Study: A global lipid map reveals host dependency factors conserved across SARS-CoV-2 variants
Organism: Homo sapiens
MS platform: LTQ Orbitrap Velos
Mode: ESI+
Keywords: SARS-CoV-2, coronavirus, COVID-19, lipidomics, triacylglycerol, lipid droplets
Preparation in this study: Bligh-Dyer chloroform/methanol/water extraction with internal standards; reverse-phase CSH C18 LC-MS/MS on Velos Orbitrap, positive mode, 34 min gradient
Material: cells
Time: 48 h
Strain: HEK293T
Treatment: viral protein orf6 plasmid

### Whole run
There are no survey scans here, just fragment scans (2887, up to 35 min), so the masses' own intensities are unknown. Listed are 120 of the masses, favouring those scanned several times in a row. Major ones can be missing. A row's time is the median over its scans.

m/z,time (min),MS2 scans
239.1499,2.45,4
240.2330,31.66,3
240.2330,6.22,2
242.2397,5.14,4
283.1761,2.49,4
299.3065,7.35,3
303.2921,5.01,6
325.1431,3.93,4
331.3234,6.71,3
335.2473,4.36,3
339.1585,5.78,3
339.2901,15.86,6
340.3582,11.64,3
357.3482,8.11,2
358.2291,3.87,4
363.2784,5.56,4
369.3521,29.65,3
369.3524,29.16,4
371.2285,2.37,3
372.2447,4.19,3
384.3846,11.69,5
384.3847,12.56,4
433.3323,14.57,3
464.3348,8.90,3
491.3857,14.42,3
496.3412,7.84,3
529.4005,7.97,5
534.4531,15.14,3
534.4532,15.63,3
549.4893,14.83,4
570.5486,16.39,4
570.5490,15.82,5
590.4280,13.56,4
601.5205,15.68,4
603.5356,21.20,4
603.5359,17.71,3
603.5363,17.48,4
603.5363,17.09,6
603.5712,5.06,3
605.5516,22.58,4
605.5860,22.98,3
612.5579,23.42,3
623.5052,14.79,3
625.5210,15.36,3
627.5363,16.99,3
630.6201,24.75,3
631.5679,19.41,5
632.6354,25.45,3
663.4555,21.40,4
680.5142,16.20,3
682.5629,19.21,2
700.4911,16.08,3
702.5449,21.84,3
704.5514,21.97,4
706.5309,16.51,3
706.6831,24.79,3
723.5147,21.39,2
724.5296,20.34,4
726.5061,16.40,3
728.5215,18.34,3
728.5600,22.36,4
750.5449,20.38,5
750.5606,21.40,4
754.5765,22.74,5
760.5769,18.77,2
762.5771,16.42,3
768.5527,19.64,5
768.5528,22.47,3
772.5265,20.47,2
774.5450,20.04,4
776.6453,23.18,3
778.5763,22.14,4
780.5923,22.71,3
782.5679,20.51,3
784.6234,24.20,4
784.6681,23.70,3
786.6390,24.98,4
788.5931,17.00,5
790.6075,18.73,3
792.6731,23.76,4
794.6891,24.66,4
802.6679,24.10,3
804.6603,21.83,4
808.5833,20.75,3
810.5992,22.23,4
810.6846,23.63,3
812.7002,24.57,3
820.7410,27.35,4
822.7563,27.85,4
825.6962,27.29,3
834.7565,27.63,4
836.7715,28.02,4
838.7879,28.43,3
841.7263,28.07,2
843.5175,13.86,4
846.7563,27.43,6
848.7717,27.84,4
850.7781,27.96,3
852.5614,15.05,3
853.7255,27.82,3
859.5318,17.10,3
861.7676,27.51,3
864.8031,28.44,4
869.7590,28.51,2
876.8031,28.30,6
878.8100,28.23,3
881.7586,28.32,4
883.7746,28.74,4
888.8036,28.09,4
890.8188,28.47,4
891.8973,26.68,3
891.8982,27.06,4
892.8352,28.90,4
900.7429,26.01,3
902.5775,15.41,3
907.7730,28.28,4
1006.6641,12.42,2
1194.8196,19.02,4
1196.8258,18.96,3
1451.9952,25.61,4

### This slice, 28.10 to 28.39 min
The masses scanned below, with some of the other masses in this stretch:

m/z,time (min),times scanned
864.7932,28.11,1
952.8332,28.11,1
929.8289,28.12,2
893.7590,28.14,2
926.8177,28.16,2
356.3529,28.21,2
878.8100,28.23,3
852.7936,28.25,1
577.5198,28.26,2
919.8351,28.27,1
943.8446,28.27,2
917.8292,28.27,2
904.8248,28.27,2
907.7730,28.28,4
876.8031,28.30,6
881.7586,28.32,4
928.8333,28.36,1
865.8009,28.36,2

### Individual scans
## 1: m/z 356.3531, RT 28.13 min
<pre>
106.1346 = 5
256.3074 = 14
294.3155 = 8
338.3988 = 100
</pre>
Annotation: The ion is C22H46NO2+. Some main peaks are unassigned, so the spectrum may be mixed.

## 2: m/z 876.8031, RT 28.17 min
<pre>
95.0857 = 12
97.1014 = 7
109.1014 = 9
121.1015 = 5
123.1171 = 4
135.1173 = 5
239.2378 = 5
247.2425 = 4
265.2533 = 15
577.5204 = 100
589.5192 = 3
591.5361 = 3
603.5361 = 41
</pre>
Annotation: triacylglycerol; TG 52:2; C55H102O6; [M+NH4]+.
Annotated peaks:
  603.5361 C39H71O4+
  577.5204 C37H69O4+
  265.2533 C18H33O+
  239.2378 C16H31O+
  135.1173 C10H15+
  123.1171 C9H15+
  121.1015 C9H13+
  109.1014 C8H13+
  97.1014 C7H13+
  95.0857 C7H11+

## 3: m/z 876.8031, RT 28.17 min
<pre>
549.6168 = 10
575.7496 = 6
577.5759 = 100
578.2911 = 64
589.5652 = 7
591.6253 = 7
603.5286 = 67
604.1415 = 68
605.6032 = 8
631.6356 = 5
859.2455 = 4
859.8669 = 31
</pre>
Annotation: The ion is C55H106NO6+. Some main peaks are unassigned, so the spectrum may be mixed.

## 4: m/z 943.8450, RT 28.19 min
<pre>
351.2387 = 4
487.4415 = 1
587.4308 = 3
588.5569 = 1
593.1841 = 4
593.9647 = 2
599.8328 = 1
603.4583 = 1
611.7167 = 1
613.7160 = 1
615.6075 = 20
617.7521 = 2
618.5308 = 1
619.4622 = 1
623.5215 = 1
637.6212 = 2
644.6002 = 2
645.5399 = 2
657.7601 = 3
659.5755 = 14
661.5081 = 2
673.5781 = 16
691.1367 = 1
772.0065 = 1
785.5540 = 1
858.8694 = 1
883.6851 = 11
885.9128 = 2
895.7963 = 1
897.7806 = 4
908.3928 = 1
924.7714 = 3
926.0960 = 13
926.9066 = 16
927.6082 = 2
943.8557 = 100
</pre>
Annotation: Tentative composition C59H111N2O6+. This ion alone may not settle the call.

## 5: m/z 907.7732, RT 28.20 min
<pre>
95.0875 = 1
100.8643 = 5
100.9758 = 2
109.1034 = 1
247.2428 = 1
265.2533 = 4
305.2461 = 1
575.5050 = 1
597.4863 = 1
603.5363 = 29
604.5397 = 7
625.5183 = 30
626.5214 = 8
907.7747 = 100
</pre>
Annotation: C57H104O6, [M+Na]+: TG 54:3 or an isomer (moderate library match). (triacylglycerol).
Annotated peaks:
  907.7747 precursor
  305.2461 C18H34NaO2+
  265.2533 C18H33O+
  247.2428 C18H31+

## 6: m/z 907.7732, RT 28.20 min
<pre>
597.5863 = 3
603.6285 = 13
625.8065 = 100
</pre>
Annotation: The ion is C57H104NaO6+. This scan alone may not settle the call. Some main peaks are unassigned, so the spectrum may be mixed.

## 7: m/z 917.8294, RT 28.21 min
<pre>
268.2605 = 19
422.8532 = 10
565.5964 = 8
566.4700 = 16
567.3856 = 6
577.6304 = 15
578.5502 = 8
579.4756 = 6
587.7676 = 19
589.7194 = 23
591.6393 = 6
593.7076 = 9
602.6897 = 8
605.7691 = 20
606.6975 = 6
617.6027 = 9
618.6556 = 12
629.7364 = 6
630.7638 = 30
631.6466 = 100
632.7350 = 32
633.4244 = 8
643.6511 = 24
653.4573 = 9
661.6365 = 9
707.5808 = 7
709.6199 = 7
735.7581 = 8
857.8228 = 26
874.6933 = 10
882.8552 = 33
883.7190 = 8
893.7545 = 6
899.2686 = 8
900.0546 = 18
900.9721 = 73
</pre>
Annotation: Tentative composition C57H109N2O6+. This ion alone may not settle the call.

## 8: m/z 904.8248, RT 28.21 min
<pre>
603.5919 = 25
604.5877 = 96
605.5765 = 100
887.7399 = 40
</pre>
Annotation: Tentative composition C57H108NO6+. What was isolated is the M+2 isotope of that ion.

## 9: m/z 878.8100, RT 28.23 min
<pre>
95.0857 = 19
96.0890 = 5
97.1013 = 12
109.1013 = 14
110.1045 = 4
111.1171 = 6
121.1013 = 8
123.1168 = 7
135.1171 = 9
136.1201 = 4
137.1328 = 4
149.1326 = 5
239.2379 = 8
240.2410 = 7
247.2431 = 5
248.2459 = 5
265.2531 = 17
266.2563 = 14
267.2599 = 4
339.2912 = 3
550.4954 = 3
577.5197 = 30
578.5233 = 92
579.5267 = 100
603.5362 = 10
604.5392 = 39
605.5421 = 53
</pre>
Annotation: Tentative composition C55H106NO6+. What was isolated is the M+2 isotope of that ion.

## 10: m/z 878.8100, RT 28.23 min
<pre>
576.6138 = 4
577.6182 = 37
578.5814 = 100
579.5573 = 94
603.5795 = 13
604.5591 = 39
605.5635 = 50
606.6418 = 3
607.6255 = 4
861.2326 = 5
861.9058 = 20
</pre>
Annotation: The ion is C55H106NO6+. What was isolated is the M+2 isotope of that ion.

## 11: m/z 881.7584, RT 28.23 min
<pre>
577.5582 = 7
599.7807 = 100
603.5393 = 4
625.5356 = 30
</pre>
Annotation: Appears at about the same time as scan 2, and the two masses fit one molecule, C55H102O6, as [M+NH4]+ there and [M+Na]+ here. That would make the ion C55H102NaO6+.

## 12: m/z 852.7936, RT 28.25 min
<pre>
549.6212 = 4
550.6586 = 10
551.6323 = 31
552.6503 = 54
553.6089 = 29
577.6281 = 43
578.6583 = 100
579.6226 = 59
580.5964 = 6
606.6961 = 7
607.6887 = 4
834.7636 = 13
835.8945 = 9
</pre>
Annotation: Tentative composition C53H104NO6+. What was isolated is the M+2 isotope of that ion.

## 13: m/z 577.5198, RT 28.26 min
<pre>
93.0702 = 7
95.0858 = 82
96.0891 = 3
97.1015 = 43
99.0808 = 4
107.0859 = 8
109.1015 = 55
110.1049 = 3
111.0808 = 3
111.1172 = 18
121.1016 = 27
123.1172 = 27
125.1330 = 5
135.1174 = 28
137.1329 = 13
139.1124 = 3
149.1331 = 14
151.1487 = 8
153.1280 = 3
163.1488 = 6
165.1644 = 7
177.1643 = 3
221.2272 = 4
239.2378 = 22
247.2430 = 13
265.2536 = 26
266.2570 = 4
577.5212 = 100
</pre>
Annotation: The ion is C37H69O4+. Confidence 1.00. Likely class: Glycerolipids.
Annotated peaks:
  577.5212 precursor
  265.2536 C18H33O+
  247.2430 C18H31+
  239.2378 C16H31O+
  221.2272 C16H29+
  165.1644 C12H21+
  163.1488 C12H19+
  151.1487 C11H19+
  149.1331 C11H17+
  137.1329 C10H17+
  135.1174 C10H15+
  125.1330 C9H17+
  123.1172 C9H15+
  121.1016 C9H13+
  111.1172 C8H15+
  109.1015 C8H13+
  107.0859 C8H11+
  99.0808 C6H11O+
  97.1015 C7H13+
  95.0858 C7H11+
  93.0702 C7H9+

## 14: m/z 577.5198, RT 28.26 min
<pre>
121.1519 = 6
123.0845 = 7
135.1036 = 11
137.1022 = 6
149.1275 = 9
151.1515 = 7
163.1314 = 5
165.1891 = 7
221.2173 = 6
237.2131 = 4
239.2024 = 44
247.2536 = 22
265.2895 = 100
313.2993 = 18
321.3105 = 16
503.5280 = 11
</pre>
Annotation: Tentative composition C37H69O4+.

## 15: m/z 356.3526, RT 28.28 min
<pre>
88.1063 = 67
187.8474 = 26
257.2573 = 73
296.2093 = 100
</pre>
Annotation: The ion is C22H46NO2+. Some main peaks are unassigned, so the spectrum may be mixed.

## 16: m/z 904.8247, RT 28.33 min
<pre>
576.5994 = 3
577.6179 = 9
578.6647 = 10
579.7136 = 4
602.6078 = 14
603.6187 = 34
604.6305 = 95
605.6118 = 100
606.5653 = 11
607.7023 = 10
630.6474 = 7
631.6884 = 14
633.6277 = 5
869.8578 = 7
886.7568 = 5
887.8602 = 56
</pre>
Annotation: The ion is C57H108NO6+. What was isolated is the M+2 isotope of that ion.

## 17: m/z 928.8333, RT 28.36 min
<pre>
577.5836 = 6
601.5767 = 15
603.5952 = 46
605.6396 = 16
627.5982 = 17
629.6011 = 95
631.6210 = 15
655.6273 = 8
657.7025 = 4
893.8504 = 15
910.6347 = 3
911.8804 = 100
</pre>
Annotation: Tentative composition C59H110NO6+.

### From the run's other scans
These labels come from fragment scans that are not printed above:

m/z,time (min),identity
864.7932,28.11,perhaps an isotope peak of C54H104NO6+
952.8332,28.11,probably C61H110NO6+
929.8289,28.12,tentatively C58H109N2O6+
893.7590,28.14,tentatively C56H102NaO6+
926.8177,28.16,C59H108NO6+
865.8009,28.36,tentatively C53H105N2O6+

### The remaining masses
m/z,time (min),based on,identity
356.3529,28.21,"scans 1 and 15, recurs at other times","probably C22H46NO2+ (the spectrum may be mixed) (perhaps background, or a peak's tail)"
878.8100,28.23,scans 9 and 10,perhaps an isotope peak of C55H106NO6+
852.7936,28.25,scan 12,perhaps an isotope peak of C53H104NO6+
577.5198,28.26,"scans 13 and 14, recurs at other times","C37H69O4+ (perhaps background, or a peak's tail)"
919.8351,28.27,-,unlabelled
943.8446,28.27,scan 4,tentatively C59H111N2O6+
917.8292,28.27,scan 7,tentatively C57H109N2O6+
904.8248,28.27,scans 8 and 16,perhaps an isotope peak of C57H108NO6+
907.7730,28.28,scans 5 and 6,"tentatively TG 54:3 or an isomer, C57H104O6 [M+Na]+"
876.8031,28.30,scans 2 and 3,"TG 52:2, C55H102O6 [M+NH4]+"
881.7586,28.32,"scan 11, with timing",probably [M+Na]+ of the molecule that gives 876.8031 (TG 52:2)
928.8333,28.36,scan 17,tentatively C59H110NO6+

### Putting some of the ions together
- At 28.30 min, 2 masses probably come from one molecule, TG 52:2 (C55H102O6): 876.8031 [M+NH4]+ and 881.7586 [M+Na]+.